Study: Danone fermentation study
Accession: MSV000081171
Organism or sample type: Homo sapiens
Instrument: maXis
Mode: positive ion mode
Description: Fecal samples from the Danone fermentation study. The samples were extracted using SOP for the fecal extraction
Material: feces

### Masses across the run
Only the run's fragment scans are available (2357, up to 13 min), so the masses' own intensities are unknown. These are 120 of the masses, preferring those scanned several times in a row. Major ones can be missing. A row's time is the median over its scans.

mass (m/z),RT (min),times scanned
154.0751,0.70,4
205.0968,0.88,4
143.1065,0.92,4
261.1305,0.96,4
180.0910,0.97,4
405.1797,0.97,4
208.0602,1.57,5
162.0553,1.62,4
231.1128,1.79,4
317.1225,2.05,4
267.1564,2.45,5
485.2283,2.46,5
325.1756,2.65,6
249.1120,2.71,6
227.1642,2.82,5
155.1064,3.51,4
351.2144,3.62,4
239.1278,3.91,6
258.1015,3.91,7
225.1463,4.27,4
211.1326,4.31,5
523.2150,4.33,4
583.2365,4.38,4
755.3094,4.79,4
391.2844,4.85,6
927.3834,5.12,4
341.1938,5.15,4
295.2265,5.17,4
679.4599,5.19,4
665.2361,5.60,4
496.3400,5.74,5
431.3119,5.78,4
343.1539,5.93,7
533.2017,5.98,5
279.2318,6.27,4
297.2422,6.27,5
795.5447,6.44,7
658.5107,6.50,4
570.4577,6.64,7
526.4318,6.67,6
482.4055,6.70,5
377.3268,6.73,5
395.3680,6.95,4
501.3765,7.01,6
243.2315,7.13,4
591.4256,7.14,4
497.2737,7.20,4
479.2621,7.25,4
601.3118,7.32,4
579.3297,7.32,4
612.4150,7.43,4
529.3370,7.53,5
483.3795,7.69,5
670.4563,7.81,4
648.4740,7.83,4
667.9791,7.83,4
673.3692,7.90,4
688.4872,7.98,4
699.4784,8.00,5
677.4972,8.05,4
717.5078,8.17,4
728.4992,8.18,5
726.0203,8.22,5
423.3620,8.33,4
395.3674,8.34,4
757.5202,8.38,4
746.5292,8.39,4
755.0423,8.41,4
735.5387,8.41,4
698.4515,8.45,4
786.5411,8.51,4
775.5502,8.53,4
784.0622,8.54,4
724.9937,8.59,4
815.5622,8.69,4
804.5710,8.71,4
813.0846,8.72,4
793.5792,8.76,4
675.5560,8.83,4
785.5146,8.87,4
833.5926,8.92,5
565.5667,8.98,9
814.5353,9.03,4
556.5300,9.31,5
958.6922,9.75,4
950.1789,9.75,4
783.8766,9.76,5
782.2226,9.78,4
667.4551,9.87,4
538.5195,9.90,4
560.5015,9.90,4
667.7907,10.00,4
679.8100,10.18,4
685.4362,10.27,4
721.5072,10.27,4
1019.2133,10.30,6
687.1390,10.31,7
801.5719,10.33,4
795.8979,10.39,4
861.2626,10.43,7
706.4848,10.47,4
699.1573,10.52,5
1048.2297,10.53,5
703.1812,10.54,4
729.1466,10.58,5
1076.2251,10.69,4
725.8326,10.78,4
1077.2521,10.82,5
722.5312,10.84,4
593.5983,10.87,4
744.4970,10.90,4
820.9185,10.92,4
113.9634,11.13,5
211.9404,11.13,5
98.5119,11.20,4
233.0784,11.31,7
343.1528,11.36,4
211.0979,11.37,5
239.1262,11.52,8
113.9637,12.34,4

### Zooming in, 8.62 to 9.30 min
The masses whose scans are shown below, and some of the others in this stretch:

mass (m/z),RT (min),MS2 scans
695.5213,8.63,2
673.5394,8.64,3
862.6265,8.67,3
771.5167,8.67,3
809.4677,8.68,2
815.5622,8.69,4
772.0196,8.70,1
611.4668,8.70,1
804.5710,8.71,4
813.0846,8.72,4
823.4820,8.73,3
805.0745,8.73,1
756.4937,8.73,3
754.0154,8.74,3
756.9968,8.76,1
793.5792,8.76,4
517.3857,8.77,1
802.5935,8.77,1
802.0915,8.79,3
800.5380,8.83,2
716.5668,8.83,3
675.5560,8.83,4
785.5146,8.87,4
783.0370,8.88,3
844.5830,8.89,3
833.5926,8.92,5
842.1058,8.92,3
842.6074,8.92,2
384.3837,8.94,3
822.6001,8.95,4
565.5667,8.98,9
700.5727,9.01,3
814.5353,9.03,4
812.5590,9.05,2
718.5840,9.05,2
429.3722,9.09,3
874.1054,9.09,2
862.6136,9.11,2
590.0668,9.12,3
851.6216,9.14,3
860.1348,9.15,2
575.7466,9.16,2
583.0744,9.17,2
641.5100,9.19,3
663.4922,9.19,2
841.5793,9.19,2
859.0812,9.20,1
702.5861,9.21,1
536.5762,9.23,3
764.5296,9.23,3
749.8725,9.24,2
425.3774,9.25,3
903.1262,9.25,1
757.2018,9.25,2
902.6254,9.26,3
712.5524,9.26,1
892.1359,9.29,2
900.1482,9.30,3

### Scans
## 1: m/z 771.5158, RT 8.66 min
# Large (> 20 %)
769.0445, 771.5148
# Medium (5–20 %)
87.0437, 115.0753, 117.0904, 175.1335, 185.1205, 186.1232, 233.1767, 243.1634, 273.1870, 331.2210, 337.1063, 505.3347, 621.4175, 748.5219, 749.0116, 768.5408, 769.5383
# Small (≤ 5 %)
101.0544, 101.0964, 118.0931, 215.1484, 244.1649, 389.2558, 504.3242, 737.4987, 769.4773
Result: By mass alone: 117.0904 C6H13O2+, 115.0753 C6H11O2+, 101.0964 C6H13O+, 87.0437 C4H7O2+.

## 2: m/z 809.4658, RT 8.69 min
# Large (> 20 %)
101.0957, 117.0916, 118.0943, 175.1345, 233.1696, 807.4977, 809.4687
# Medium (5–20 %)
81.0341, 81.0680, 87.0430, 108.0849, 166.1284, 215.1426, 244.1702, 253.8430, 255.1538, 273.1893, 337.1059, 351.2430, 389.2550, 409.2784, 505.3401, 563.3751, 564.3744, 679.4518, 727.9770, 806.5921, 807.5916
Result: Tentative composition C43H69O14+. This scan alone may not settle the call.

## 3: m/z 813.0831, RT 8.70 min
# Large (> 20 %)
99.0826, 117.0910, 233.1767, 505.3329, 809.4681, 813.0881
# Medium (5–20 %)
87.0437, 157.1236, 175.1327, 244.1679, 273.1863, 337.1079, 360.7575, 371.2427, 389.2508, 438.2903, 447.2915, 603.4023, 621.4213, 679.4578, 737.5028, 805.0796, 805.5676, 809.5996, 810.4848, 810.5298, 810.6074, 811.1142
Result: By mass alone: 117.0910 C6H13O2+, 87.0437 C4H7O2+.

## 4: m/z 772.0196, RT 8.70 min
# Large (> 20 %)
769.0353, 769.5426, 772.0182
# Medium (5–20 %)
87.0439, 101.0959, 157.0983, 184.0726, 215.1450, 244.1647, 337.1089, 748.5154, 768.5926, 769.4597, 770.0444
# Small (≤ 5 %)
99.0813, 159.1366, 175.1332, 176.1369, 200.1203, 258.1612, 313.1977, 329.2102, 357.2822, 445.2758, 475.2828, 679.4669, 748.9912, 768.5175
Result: By mass alone: 101.0959 C6H13O+, 87.0439 C4H7O2+.

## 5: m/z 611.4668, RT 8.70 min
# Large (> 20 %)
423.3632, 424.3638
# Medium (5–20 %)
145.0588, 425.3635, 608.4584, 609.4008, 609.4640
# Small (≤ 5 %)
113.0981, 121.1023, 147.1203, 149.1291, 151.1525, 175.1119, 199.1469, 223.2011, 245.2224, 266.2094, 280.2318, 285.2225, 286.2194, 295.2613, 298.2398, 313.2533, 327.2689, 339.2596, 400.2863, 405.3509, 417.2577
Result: Tentative composition C39H63O5+. This scan alone may not settle the call.

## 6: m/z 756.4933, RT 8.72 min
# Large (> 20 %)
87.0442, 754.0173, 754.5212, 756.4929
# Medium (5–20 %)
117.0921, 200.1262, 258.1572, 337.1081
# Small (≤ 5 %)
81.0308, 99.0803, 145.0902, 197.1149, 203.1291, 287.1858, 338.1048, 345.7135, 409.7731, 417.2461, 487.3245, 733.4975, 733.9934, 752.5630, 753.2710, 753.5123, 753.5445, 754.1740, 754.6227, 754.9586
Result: By mass alone: 99.0803 C6H11O+, 87.0442 C4H7O2+.

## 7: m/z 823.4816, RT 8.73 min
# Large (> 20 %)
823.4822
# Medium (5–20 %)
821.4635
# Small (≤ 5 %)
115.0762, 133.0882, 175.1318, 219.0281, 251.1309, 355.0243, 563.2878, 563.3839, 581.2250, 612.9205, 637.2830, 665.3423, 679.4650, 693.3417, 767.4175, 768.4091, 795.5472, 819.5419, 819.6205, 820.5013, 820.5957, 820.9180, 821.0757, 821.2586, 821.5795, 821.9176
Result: Tentative composition C42H72NaO14+.

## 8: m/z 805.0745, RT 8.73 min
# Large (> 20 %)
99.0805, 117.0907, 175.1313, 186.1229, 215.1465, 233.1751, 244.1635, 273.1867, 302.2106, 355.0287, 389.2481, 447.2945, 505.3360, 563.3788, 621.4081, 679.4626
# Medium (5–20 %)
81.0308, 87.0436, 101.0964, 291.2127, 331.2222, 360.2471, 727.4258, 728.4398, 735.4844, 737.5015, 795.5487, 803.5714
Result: By mass alone: 117.0907 C6H13O2+, 101.0964 C6H13O+, 99.0805 C6H11O+, 87.0436 C4H7O2+.

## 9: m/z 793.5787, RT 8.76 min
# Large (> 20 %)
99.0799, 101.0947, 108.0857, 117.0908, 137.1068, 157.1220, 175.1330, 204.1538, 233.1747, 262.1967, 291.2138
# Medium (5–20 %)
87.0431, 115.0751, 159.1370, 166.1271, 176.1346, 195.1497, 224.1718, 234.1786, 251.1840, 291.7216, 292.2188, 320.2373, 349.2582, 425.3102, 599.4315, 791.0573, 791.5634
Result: By mass alone: 157.1220 C9H17O2+, 137.1068 C8H13N2+, 117.0908 C6H13O2+, 115.0751 C6H11O2+, 99.0799 C6H11O+.

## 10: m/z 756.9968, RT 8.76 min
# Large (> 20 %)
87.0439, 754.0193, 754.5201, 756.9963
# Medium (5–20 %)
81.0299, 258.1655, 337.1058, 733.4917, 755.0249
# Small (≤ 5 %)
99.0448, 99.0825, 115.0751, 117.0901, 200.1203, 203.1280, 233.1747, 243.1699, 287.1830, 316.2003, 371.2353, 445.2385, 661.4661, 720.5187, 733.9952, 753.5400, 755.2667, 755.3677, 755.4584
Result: By mass alone: 115.0751 C6H11O2+, 87.0439 C4H7O2+.

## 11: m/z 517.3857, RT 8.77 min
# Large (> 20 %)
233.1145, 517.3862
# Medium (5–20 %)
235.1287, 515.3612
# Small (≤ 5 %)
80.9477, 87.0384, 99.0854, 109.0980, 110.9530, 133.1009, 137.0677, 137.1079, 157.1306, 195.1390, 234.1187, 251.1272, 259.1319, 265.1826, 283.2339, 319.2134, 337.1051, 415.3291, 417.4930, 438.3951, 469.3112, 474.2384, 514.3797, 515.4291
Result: The ion is C30H54NaO5+. This scan alone may not settle the call.

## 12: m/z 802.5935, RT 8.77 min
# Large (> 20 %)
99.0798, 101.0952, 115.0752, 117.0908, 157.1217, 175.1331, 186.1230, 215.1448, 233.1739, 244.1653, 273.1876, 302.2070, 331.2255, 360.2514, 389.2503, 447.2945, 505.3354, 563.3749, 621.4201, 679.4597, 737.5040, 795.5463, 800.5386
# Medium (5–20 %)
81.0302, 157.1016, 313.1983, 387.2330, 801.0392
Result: By mass alone: 157.1217 C9H17O2+, 117.0908 C6H13O2+, 115.0752 C6H11O2+.

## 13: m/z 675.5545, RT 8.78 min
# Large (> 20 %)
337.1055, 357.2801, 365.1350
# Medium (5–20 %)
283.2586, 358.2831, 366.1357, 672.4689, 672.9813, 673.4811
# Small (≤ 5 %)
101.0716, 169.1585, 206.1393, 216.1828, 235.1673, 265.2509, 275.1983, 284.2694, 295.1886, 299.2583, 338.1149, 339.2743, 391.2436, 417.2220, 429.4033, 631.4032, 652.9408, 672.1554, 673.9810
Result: Tentative composition C42H75O6+. This scan alone may not settle the call.

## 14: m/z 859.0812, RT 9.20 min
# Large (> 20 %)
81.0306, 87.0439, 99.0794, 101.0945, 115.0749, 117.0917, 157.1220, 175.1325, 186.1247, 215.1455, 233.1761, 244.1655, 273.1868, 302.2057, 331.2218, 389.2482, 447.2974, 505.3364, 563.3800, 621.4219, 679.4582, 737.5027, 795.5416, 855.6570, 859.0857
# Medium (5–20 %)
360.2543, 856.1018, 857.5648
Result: By mass alone: 157.1220 C9H17O2+, 115.0749 C6H11O2+, 87.0439 C4H7O2+.

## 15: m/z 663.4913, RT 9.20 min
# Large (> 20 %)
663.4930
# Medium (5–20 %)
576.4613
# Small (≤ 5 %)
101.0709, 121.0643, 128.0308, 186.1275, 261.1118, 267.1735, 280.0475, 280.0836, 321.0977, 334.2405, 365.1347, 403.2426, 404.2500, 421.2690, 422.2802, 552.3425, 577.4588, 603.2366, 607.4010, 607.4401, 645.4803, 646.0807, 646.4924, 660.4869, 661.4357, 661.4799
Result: Tentative composition C36H68N2NaO7+. This scan alone may not settle the call.
Chance of each structure for C36H68N2O7 [M+Na]+:
CC(C)CCCCCCCCCCCC(=O)OC(CCCCCCCCCCC(C)C)CC(=O)NCC(=O)NC(CO)C(=O)O, p=0.28
Topostin D (D640), CCCCCCCCCCCCCC(CC(=O)NCC(=O)NC(CO)C(=O)O)OC(=O)CCCCCCCCCCCC(C)C, p=0.10
NAGlySer 15:0/16:0, CCCCCCCCCCCCCCC(=O)OC(CCCCCCCC)CCCCCCC(=O)NCC(=O)NC(CO)C(=O)O, p=0.03
none of these, p=0.59
Peak formulas, by exact mass:
663.4930 = precursor
645.4803 = C36H66N2NaO6+
576.4613 = C35H62NO5+
403.2426 = C19H35N2O7+
334.2405 = C23H30N2+•
267.1735 = C19H23O+
261.1118 = C15H17O4+
186.1275 = C13H16N+
128.0308 = C3H7NNaO3+
121.0643 = C8H9O+
101.0709 = C4H9N2O+

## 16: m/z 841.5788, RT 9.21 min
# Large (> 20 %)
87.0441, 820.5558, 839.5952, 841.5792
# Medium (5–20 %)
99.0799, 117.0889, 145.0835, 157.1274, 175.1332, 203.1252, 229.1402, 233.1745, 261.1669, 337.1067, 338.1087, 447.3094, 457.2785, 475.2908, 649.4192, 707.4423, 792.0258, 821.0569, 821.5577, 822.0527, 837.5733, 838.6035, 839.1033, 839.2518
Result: By mass alone: 99.0799 C6H11O+, 87.0441 C4H7O2+.

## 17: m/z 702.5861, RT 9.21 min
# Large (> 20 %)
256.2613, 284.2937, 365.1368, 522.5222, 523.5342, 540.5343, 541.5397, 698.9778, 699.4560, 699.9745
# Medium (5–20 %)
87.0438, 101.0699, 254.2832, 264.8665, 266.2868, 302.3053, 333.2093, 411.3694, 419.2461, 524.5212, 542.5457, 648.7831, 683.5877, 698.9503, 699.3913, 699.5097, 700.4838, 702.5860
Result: Probably HexCer 34:0;O2, C40H79NO8, as [M+H]+.

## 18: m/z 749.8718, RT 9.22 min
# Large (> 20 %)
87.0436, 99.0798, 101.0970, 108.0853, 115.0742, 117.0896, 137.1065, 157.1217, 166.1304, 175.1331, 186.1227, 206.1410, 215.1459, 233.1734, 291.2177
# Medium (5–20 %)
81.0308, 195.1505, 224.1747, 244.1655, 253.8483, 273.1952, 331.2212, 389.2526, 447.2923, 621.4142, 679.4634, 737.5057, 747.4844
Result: By mass alone: 157.1217 C9H17O2+, 137.1065 C8H13N2+, 87.0436 C4H7O2+.

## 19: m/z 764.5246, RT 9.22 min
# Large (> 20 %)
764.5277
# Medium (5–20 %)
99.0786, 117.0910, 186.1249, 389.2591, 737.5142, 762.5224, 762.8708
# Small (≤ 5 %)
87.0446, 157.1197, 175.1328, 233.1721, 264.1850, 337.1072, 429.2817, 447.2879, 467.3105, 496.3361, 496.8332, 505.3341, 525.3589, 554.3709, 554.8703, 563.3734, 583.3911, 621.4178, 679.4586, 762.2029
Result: Mass differences fit HCN to 737.5142. By mass alone: 117.0910 C6H13O2+.

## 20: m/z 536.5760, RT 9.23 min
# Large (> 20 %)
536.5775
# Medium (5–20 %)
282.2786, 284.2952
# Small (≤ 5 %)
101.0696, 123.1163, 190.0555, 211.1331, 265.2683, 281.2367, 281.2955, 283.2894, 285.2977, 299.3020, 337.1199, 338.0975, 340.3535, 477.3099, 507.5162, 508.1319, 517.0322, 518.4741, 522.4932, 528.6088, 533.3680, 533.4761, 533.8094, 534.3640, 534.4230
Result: Tentative composition C36H74NO+.
Chance of each structure for C36H73NO [M+H]+:
N-octadecyloctadecanamide, CCCCCCCCCCCCCCCCCCNC(=O)CCCCCCCCCCCCCCCCC, p=0.08
N-octadecyloctadecan-1-imine oxide, CCCCCCCCCCCCCCCCCC=[N+]([O-])CCCCCCCCCCCCCCCCCC, p=0.07
none of these, p=0.85
Peak formulas, by exact mass:
536.5775 = precursor
284.2952 = C18H38NO+
282.2786 = C18H36NO+
123.1163 = C9H15+

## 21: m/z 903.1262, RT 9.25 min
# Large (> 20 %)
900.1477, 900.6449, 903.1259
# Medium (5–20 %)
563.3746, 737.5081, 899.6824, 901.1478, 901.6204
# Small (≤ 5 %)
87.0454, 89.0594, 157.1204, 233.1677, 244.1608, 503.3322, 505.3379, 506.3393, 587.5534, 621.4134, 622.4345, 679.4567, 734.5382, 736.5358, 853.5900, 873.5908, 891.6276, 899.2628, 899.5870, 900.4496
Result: By mass alone: 89.0594 C4H9O2+.

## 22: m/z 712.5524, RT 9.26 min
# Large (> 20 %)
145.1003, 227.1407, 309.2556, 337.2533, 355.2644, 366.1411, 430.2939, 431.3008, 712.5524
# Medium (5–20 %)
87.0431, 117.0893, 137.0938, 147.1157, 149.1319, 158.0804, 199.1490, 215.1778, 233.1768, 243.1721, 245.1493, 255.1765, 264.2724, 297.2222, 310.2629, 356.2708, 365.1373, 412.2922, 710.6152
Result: C44H74NO6+; most likely C44H73NO6 as [M+H]+. No structure assigned.

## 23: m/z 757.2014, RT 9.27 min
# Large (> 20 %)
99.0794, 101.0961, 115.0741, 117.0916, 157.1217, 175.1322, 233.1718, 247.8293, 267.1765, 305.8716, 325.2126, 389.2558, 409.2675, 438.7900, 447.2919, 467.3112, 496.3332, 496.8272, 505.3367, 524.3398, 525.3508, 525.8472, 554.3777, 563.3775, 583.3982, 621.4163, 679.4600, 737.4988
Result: By mass alone: 157.1217 C9H17O2+, 101.0961 C6H13O+.

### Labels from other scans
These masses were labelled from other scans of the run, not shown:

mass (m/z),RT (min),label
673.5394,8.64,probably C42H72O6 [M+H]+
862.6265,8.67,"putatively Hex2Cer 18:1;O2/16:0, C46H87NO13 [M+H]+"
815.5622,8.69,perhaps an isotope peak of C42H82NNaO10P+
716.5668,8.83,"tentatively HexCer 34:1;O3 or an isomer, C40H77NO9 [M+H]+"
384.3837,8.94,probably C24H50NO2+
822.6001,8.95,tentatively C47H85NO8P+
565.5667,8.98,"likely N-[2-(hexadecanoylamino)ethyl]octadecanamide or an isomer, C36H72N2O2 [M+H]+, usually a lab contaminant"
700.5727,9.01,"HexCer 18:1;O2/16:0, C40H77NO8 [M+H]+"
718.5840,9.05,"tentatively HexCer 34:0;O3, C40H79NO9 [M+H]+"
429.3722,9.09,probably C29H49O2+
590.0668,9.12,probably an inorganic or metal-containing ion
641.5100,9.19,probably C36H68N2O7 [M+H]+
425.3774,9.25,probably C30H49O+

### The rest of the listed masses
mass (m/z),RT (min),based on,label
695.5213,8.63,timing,probably [M+Na]+ of the molecule that gives 673.5394 (C42H72O6)
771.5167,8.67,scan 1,unassigned
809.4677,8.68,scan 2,tentatively C43H69O14+
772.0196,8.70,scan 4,unassigned
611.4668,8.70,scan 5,tentatively C39H63O5+
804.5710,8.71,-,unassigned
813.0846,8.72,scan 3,unassigned
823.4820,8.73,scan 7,tentatively C42H72NaO14+
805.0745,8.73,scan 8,unassigned
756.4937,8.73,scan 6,unassigned
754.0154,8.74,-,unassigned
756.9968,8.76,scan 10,unassigned
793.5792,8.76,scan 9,unassigned
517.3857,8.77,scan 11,probably C30H54NaO5+
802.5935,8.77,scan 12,unassigned
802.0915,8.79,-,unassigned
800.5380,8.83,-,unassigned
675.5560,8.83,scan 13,tentatively C42H75O6+
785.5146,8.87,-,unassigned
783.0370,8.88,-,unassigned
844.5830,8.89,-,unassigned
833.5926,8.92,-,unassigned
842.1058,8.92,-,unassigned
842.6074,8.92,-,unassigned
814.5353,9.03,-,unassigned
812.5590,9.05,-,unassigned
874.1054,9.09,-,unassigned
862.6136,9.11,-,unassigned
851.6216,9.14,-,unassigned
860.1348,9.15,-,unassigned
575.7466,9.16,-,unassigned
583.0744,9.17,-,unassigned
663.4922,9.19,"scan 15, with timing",probably [M+Na]+ of the molecule that gives 641.5100 (C36H68N2O7)
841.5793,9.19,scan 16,unassigned
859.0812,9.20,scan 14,unassigned
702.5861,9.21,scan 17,"likely HexCer 34:0;O2, C40H79NO8 [M+H]+"
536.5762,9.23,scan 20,tentatively C36H74NO+
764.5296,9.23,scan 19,unassigned
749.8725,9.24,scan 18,unassigned
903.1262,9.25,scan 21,unassigned
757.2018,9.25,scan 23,unassigned
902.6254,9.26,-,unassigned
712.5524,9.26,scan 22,probably C44H73NO6 [M+H]+
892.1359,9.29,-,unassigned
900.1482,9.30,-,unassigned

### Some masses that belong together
- At 8.64 min, 2 masses probably come from one molecule, C42H72O6: 673.5394 [M+H]+ and 695.5213 [M+Na]+.
- At 9.19 min, 2 masses probably come from one molecule, C36H68N2O7: 641.5100 [M+H]+ and 663.4922 [M+Na]+.